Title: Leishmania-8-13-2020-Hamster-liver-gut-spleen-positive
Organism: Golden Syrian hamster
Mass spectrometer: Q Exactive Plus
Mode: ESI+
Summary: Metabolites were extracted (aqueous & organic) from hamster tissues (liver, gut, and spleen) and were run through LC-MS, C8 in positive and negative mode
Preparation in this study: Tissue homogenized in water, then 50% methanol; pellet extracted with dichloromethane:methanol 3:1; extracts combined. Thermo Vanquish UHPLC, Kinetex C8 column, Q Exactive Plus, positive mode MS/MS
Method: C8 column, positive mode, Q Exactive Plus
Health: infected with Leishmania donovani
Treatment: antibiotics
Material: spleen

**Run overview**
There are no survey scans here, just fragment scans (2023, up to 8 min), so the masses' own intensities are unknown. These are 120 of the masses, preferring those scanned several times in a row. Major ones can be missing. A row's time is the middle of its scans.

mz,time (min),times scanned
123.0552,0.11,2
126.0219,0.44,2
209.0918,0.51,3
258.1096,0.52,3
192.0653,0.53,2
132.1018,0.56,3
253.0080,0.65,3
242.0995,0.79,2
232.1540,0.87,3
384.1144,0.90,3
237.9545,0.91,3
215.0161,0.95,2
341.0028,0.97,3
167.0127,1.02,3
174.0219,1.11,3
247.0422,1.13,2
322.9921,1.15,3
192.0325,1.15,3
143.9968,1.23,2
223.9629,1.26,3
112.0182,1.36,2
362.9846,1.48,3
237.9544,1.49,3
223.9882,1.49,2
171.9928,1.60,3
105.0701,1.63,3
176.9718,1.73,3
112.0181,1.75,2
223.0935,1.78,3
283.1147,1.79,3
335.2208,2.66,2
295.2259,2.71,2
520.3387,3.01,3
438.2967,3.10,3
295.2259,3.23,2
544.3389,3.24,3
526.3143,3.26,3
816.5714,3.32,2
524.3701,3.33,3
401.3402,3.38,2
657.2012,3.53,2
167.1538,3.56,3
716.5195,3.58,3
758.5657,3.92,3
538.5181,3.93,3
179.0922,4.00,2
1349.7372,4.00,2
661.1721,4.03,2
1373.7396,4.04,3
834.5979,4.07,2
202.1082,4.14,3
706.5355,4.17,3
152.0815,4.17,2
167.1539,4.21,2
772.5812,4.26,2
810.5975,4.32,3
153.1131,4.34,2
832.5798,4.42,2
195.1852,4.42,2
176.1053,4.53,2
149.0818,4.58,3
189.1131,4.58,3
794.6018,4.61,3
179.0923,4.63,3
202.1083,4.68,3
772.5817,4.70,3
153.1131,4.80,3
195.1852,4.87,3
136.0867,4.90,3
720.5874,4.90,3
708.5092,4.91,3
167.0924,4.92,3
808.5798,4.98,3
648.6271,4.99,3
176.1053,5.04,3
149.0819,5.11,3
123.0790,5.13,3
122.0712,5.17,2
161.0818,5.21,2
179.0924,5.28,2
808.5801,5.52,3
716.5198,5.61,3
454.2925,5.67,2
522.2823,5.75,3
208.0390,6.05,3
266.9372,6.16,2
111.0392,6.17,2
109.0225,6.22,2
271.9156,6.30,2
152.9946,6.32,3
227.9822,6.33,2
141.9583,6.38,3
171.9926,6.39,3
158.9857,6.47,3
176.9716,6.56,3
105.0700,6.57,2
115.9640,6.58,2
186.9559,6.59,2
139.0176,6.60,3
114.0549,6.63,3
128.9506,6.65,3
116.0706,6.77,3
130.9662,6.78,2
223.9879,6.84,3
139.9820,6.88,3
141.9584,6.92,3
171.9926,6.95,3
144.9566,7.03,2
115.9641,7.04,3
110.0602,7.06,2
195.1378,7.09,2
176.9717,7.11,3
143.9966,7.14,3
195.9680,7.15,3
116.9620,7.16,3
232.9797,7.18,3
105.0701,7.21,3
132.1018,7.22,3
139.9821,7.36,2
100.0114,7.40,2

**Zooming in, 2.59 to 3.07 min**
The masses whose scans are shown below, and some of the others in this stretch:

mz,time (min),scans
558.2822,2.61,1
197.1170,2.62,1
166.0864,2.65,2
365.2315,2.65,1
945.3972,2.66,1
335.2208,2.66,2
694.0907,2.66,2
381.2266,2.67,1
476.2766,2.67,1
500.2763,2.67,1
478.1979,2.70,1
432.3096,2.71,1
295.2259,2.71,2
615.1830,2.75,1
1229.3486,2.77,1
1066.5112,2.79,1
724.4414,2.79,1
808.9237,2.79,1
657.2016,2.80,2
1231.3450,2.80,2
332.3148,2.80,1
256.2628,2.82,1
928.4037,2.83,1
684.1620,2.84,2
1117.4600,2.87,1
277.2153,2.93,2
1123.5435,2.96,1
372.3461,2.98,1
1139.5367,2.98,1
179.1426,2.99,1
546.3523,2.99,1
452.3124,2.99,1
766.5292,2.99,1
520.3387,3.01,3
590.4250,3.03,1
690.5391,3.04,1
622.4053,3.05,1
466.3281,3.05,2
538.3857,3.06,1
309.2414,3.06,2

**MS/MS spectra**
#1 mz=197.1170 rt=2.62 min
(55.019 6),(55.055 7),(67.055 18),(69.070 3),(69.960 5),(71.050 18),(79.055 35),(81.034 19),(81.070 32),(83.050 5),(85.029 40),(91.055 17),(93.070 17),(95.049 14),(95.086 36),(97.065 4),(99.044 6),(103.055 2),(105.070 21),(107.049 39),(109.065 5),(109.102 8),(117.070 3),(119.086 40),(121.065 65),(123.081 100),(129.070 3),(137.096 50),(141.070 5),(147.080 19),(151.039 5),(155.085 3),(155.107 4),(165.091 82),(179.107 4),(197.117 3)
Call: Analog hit: Methyl jasmonate | CCC=CCC1C(=O)CCC1CC(=O)OC | [M+H]+ | delta -28.0313 | -C2H4. (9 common, 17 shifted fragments) Ion C11H17O3+, neutral C11H16O3. The link is tentative.
Assigned peaks: m/z 197.117 C11H17O3+ precursor; m/z 179.107 C11H15O2+ (loss of H2O); m/z 165.091 C10H13O2+ (loss of CH4O); m/z 147.080 C10H11O+; m/z 137.096 C9H13O+ (loss of C2H4O2); m/z 123.081 C8H11O+ (loss of C3H6O2); m/z 121.065 C8H9O+ (loss of C3H8O2); m/z 119.086 C9H11+ (loss of C2H6O3); m/z 109.102 C8H13+ (loss of C3H4O3); m/z 109.065 C7H9O+ (loss of C4H8O2); m/z 105.070 C8H9+ (loss of C3H8O3); m/z 103.055 C8H7+; m/z 97.065 C6H9O+; m/z 95.086 C7H11+; m/z 95.049 C6H7O+; m/z 93.070 C7H9+; m/z 91.055 C7H7+; m/z 83.050 C5H7O+; m/z 81.070 C6H9+; m/z 81.034 C5H5O+; m/z 79.055 C6H7+; m/z 69.070 C5H9+; m/z 67.055 C5H7+; m/z 55.055 C4H7+; m/z 55.019 C3H3O+

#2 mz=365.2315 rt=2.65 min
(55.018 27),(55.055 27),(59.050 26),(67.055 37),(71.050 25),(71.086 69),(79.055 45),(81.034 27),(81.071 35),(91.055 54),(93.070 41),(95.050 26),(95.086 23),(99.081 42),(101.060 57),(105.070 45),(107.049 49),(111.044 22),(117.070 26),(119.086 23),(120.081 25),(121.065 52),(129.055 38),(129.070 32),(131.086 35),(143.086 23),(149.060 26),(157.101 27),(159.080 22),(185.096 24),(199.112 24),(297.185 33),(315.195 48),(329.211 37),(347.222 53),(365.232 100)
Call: Precursor ion composition C21H33O5+; no structure assigned.
Assigned peaks: m/z 365.232 C21H33O5+ precursor; m/z 347.222 C21H31O4+ (loss of H2O); m/z 329.211 C21H29O3+ (loss of 2 H2O); m/z 315.195 C20H27O3+; m/z 297.185 C20H25O2+; m/z 199.112 C14H15O+; m/z 185.096 C13H13O+; m/z 159.080 C11H11O+; m/z 157.101 C12H13+; m/z 149.060 C9H9O2+; m/z 143.086 C11H11+; m/z 131.086 C10H11+; m/z 129.070 C10H9+; m/z 129.055 C6H9O3+; m/z 121.065 C8H9O+; m/z 119.086 C9H11+; m/z 117.070 C9H9+; m/z 111.044 C6H7O2+; m/z 107.049 C7H7O+; m/z 105.070 C8H9+; m/z 101.060 C5H9O2+; m/z 99.081 C6H11O+; m/z 95.086 C7H11+; m/z 95.050 C6H7O+; m/z 93.070 C7H9+; m/z 91.055 C7H7+; m/z 81.071 C6H9+; m/z 81.034 C5H5O+; m/z 79.055 C6H7+; m/z 71.086 C5H11+; m/z 71.050 C4H7O+; m/z 67.055 C5H7+; m/z 59.050 C3H7O+; m/z 55.055 C4H7+; m/z 55.018 C3H3O+

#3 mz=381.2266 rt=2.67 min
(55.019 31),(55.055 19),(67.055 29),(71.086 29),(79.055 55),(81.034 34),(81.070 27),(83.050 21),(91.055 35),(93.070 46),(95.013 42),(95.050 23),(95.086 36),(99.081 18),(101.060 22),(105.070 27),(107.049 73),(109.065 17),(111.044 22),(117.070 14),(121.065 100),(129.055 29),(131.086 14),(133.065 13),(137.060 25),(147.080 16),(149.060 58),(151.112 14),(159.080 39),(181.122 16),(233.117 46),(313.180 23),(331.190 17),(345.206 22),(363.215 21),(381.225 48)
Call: Composition C21H33O6+; not identified further. (p = 0.99).
Assigned peaks: m/z 381.225 C21H33O6+ precursor; m/z 345.206 C21H29O4+ (loss of 2 H2O); m/z 331.190 C20H27O4+; m/z 313.180 C20H25O3+; m/z 233.117 C14H17O3+; m/z 181.122 C11H17O2+; m/z 159.080 C11H11O+; m/z 151.112 C10H15O+; m/z 149.060 C9H9O2+; m/z 147.080 C10H11O+; m/z 137.060 C8H9O2+; m/z 133.065 C9H9O+; m/z 131.086 C10H11+; m/z 129.055 C6H9O3+; m/z 121.065 C8H9O+; m/z 117.070 C9H9+; m/z 111.044 C6H7O2+; m/z 109.065 C7H9O+; m/z 107.049 C7H7O+; m/z 105.070 C8H9+; m/z 101.060 C5H9O2+; m/z 99.081 C6H11O+; m/z 95.086 C7H11+; m/z 95.050 C6H7O+; m/z 95.013 C5H3O2+; m/z 93.070 C7H9+; m/z 91.055 C7H7+; m/z 83.050 C5H7O+; m/z 81.070 C6H9+; m/z 81.034 C5H5O+; m/z 79.055 C6H7+; m/z 71.086 C5H11+; m/z 67.055 C5H7+; m/z 55.055 C4H7+; m/z 55.019 C3H3O+

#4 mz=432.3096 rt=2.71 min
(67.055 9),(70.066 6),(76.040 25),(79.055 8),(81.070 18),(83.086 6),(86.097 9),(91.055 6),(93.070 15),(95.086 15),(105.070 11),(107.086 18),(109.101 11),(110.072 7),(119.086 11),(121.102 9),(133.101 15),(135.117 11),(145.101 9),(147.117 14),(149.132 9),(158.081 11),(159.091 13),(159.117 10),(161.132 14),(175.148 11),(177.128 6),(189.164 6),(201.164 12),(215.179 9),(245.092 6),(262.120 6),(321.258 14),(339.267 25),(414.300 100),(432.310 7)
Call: Composition C26H42NO4+; not identified further. (p = 1.00). Likely class: Steroids and steroid derivatives.
Assigned peaks: m/z 432.310 C26H42NO4+ precursor; m/z 414.300 C26H40NO3+ (loss of H2O); m/z 339.267 C24H35O+ (loss of C2H7NO3); m/z 321.258 C24H33+; m/z 215.179 C16H23+; m/z 201.164 C15H21+; m/z 189.164 C14H21+; m/z 177.128 C12H17O+; m/z 175.148 C13H19+; m/z 161.132 C12H17+; m/z 159.117 C12H15+; m/z 158.081 C7H12NO3+; m/z 149.132 C11H17+; m/z 147.117 C11H15+; m/z 145.101 C11H13+; m/z 135.117 C10H15+; m/z 133.101 C10H13+; m/z 121.102 C9H13+; m/z 119.086 C9H11+; m/z 109.101 C8H13+; m/z 107.086 C8H11+; m/z 105.070 C8H9+; m/z 95.086 C7H11+; m/z 93.070 C7H9+; m/z 91.055 C7H7+; m/z 86.097 C5H12N+; m/z 83.086 C6H11+; m/z 81.070 C6H9+; m/z 79.055 C6H7+; m/z 76.040 C2H6NO2+; m/z 70.066 C4H8N+; m/z 67.055 C5H7+

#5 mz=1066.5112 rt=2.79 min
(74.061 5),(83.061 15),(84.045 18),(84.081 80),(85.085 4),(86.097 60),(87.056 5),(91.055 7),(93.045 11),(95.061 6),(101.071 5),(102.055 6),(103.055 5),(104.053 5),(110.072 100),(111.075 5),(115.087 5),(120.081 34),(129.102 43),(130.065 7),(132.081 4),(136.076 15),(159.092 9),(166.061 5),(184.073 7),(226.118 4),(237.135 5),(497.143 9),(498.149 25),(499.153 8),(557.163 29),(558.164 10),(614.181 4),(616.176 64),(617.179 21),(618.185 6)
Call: Low-mass fragments fit 159.092 C10H11N2+, 130.065 C9H8N+, 120.081 C8H10N+, 110.072 C5H8N3+, 103.055 C8H7+, 102.055 C4H8NO2+, 101.071 C4H9N2O+, 95.061 C5H7N2+, 93.045 C5H5N2+, 91.055 C7H7+, 87.056 C3H7N2O+, 86.097 C5H12N+, 84.081 C5H10N+, 84.045 C4H6NO+, 83.061 C4H7N2+. Often a marker: 120.081 (phenylalanine immonium), 110.072 (histidine immonium), 84.081 (lysine or pipecolate immonium); isomers are possible.

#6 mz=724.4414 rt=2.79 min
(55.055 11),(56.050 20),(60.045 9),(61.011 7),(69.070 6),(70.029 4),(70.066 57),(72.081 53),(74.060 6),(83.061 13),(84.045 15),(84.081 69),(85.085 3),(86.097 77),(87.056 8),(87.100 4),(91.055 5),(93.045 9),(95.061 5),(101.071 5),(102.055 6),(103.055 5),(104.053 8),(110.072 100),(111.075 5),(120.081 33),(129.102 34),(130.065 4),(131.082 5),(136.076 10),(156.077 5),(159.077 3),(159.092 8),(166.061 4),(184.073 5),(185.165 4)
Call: Low-mass fragments fit 159.092 C10H11N2+, 120.081 C8H10N+, 110.072 C5H8N3+, 103.055 C8H7+, 102.055 C4H8NO2+, 101.071 C4H9N2O+, 95.061 C5H7N2+, 93.045 C5H5N2+, 87.056 C3H7N2O+, 86.097 C5H12N+, 84.081 C5H10N+, 84.045 C4H6NO+, 83.061 C4H7N2+, 74.060 C3H8NO+, 72.081 C4H10N+, 70.066 C4H8N+, 69.070 C5H9+, 60.045 C2H6NO+, 56.050 C3H6N+, 55.055 C4H7+. Often a marker: 120.081 (phenylalanine immonium), 110.072 (histidine immonium), 84.081 (lysine or pipecolate immonium); isomers are possible.

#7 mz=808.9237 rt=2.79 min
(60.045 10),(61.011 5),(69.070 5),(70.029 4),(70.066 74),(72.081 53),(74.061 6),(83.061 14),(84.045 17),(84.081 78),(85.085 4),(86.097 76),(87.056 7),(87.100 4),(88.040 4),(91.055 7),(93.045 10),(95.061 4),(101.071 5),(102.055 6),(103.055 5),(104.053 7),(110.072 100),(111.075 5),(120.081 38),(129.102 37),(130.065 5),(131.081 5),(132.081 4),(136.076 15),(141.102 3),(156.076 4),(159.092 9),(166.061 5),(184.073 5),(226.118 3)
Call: Low-mass fragments fit 159.092 C10H11N2+, 136.076 C8H10NO+, 120.081 C8H10N+, 110.072 C5H8N3+, 102.055 C4H8NO2+, 101.071 C4H9N2O+, 93.045 C5H5N2+, 91.055 C7H7+, 87.056 C3H7N2O+, 86.097 C5H12N+, 84.081 C5H10N+, 84.045 C4H6NO+, 83.061 C4H7N2+, 74.061 C3H8NO+, 72.081 C4H10N+, 70.066 C4H8N+, 60.045 C2H6NO+. Often a marker: 120.081 (phenylalanine immonium), 110.072 (histidine immonium), 84.081 (lysine or pipecolate immonium); isomers are possible.

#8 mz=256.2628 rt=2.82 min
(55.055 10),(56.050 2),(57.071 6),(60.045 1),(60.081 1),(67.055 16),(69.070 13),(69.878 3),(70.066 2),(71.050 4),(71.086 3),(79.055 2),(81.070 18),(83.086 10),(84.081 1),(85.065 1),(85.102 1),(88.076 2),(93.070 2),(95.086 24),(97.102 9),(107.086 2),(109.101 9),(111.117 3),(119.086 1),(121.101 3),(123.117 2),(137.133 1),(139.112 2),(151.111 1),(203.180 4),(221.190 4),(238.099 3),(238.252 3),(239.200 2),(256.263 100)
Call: Composition C16H34NO+; not identified further. (p = 1.00).
Assigned peaks: m/z 256.263 C16H34NO+ precursor; m/z 139.112 C9H15O+; m/z 137.133 C10H17+; m/z 123.117 C9H15+; m/z 121.101 C9H13+; m/z 111.117 C8H15+; m/z 109.101 C8H13+; m/z 107.086 C8H11+; m/z 97.102 C7H13+; m/z 95.086 C7H11+; m/z 93.070 C7H9+; m/z 88.076 C4H10NO+; m/z 85.102 C6H13+; m/z 85.065 C5H9O+; m/z 84.081 C5H10N+; m/z 83.086 C6H11+; m/z 81.070 C6H9+; m/z 79.055 C6H7+; m/z 71.086 C5H11+; m/z 71.050 C4H7O+; m/z 70.066 C4H8N+; m/z 69.070 C5H9+; m/z 67.055 C5H7+; m/z 60.081 C3H10N+; m/z 60.045 C2H6NO+; m/z 57.071 C4H9+; m/z 56.050 C3H6N+; m/z 55.055 C4H7+

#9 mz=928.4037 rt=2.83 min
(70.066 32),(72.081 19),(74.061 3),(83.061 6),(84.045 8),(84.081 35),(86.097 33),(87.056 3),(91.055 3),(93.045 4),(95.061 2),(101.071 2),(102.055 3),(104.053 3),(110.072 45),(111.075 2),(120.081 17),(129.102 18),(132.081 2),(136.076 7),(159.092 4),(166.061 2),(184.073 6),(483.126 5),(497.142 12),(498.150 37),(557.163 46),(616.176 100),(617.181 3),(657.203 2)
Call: Low-mass fragments fit 120.081 C8H10N+, 110.072 C5H8N3+, 86.097 C5H12N+, 84.081 C5H10N+, 84.045 C4H6NO+, 83.061 C4H7N2+, 72.081 C4H10N+, 70.066 C4H8N+. Often a marker: 120.081 (phenylalanine immonium), 110.072 (histidine immonium), 84.081 (lysine or pipecolate immonium); isomers are possible.

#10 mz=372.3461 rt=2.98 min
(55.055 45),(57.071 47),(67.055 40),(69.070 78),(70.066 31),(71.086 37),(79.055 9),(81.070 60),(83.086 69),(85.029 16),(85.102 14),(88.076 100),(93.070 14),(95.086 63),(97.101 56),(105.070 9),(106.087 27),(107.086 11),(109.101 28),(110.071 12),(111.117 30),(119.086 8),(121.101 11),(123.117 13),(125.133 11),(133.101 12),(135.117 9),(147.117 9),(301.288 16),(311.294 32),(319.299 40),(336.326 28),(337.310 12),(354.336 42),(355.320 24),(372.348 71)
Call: Composition C22H46NO3+; not identified further. (p = 0.99).
Assigned peaks: m/z 372.348 C22H46NO3+ precursor; m/z 354.336 C22H44NO2+ (loss of H2O); m/z 337.310 C22H41O2+ (loss of H2O + NH3); m/z 336.326 C22H42NO+ (loss of 2 H2O); m/z 319.299 C22H39O+ (loss of 2 H2O + NH3); m/z 311.294 C20H39O2+ (loss of C2H7NO); m/z 147.117 C11H15+; m/z 135.117 C10H15+; m/z 133.101 C10H13+; m/z 125.133 C9H17+; m/z 123.117 C9H15+; m/z 121.101 C9H13+; m/z 119.086 C9H11+; m/z 111.117 C8H15+; m/z 109.101 C8H13+; m/z 107.086 C8H11+; m/z 105.070 C8H9+; m/z 97.101 C7H13+; m/z 95.086 C7H11+; m/z 93.070 C7H9+; m/z 85.102 C6H13+; m/z 85.029 C4H5O2+; m/z 83.086 C6H11+; m/z 81.070 C6H9+; m/z 79.055 C6H7+; m/z 71.086 C5H11+; m/z 69.070 C5H9+; m/z 67.055 C5H7+; m/z 57.071 C4H9+; m/z 55.055 C4H7+

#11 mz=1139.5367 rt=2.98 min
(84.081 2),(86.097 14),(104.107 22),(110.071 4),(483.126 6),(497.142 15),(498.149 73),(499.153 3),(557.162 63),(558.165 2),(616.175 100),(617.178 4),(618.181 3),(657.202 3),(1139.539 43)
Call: Low-mass fragments fit 104.107 C5H14NO+, 86.097 C5H12N+. Often a marker: 104.107 (choline); isomers are possible.

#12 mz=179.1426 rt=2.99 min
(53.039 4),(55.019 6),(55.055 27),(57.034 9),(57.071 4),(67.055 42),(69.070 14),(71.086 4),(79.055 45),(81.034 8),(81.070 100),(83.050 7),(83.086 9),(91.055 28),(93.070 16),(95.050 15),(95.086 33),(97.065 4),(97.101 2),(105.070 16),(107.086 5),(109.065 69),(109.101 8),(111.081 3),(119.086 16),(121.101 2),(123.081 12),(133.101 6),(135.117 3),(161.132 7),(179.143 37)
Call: Composition C12H19O+; not identified further. (p = 1.00).
Assigned peaks: m/z 179.143 C12H19O+ precursor; m/z 161.132 C12H17+ (loss of H2O); m/z 133.101 C10H13+ (loss of C2H6O); m/z 123.081 C8H11O+ (loss of C4H8); m/z 119.086 C9H11+ (loss of C3H8O); m/z 109.101 C8H13+ (loss of C4H6O); m/z 109.065 C7H9O+ (loss of C5H10); m/z 107.086 C8H11+ (loss of C4H8O); m/z 105.070 C8H9+ (loss of C4H10O); m/z 95.086 C7H11+ (loss of C5H8O); m/z 95.050 C6H7O+ (loss of C6H12); m/z 93.070 C7H9+ (loss of C5H10O); m/z 91.055 C7H7+ (loss of C5H12O); m/z 83.086 C6H11+ (loss of C6H8O); m/z 83.050 C5H7O+ (loss of C7H12); m/z 81.070 C6H9+ (loss of C6H10O); m/z 81.034 C5H5O+ (loss of C7H14); m/z 79.055 C6H7+; m/z 69.070 C5H9+; m/z 67.055 C5H7+; m/z 57.034 C3H5O+; m/z 55.055 C4H7+; m/z 55.019 C3H3O+

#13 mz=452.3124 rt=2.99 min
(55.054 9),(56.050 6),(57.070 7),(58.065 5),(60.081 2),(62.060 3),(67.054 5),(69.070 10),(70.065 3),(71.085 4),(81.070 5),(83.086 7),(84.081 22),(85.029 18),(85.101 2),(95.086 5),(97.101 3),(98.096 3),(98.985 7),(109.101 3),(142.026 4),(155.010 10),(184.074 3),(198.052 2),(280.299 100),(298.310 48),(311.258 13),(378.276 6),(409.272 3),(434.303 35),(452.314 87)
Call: [M+H]+ of LPE O-17:1, C22H46NO6P. (p = 0.96).
Assigned peaks: m/z 452.314 C22H47NO6P+ precursor; m/z 434.303 C22H45NO5P+ (loss of H2O); m/z 311.258 C19H35O3+; m/z 298.310 C19H40NO+; m/z 280.299 C19H38N+; m/z 155.010 C3H8O5P+; m/z 98.985 H4O4P+; m/z 95.086 C7H11+; m/z 85.029 C4H5O2+; m/z 84.081 C5H10N+; m/z 83.086 C6H11+; m/z 81.070 C6H9+; m/z 71.085 C5H11+; m/z 69.070 C5H9+; m/z 67.054 C5H7+; m/z 58.065 C3H8N+; m/z 57.070 C4H9+; m/z 56.050 C3H6N+; m/z 55.054 C4H7+

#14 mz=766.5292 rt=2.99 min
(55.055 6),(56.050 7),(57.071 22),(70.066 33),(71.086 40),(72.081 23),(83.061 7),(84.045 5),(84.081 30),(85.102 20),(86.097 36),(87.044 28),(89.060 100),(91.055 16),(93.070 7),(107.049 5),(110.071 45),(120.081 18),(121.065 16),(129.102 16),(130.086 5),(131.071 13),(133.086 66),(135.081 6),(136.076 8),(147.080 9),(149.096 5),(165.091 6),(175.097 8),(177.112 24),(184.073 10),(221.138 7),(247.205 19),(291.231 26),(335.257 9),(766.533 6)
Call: Composition C39H76NO13+; not identified further. (p = 0.93).
Assigned peaks: m/z 766.533 C39H76NO13+ precursor; m/z 335.257 C21H35O3+; m/z 291.231 C19H31O2+; m/z 247.205 C17H27O+; m/z 221.138 C10H21O5+; m/z 177.112 C8H17O4+; m/z 175.097 C8H15O4+; m/z 165.091 C10H13O2+; m/z 149.096 C10H13O+; m/z 147.080 C10H11O+; m/z 135.081 C9H11O+; m/z 133.086 C6H13O3+; m/z 131.071 C6H11O3+; m/z 121.065 C8H9O+; m/z 107.049 C7H7O+; m/z 93.070 C7H9+; m/z 91.055 C7H7+; m/z 89.060 C4H9O2+; m/z 87.044 C4H7O2+; m/z 85.102 C6H13+; m/z 71.086 C5H11+; m/z 57.071 C4H9+; m/z 55.055 C4H7+

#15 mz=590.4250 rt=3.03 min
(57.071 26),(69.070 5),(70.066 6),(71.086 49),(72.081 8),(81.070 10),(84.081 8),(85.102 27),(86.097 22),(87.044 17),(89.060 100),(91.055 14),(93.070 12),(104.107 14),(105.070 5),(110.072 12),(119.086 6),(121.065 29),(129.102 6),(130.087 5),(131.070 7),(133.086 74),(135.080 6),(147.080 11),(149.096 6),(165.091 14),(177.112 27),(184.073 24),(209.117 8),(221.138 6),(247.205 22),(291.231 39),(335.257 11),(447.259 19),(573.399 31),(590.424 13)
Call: Composition C31H60NO9+; not identified further. (p = 1.00). Likely class: Phenol ethers.
Assigned peaks: m/z 590.424 C31H60NO9+ precursor; m/z 573.399 C31H57O9+ (loss of NH3); m/z 447.259 C22H39O9+; m/z 291.231 C19H31O2+; m/z 247.205 C17H27O+; m/z 209.117 C12H17O3+; m/z 165.091 C10H13O2+; m/z 149.096 C10H13O+; m/z 147.080 C10H11O+; m/z 135.080 C9H11O+; m/z 131.070 C6H11O3+; m/z 121.065 C8H9O+; m/z 119.086 C9H11+; m/z 105.070 C8H9+; m/z 93.070 C7H9+; m/z 91.055 C7H7+; m/z 87.044 C4H7O2+; m/z 85.102 C6H13+; m/z 81.070 C6H9+; m/z 71.086 C5H11+; m/z 69.070 C5H9+; m/z 57.071 C4H9+

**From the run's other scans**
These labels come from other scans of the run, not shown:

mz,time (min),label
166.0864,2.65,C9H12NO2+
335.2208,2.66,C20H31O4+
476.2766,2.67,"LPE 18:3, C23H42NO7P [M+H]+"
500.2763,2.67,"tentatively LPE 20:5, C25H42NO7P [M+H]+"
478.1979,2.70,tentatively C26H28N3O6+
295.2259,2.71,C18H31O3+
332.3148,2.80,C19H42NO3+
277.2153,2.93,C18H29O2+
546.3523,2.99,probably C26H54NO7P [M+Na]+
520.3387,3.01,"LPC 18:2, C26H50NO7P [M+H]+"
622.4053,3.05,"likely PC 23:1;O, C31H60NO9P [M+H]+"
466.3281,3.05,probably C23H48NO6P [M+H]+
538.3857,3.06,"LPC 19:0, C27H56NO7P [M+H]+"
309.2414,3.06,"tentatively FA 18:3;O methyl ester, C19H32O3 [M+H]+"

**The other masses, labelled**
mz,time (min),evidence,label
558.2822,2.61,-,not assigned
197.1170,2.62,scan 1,probably C11H16O3 [M+H]+
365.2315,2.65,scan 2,C21H33O5+
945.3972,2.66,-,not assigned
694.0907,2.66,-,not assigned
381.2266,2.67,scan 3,C21H33O6+
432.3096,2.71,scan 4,C26H42NO4+
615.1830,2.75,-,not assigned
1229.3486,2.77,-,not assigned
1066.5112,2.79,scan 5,not assigned
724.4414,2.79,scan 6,not assigned
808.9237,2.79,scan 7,not assigned
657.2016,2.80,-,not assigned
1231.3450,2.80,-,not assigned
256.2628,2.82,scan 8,C16H34NO+
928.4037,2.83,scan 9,not assigned
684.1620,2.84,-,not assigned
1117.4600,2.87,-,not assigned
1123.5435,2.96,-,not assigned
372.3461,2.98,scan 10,C22H46NO3+
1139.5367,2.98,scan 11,not assigned
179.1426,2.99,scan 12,C12H19O+
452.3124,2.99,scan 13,"LPE O-17:1, C22H46NO6P [M+H]+"
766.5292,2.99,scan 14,C39H76NO13+
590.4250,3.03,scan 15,C31H60NO9+
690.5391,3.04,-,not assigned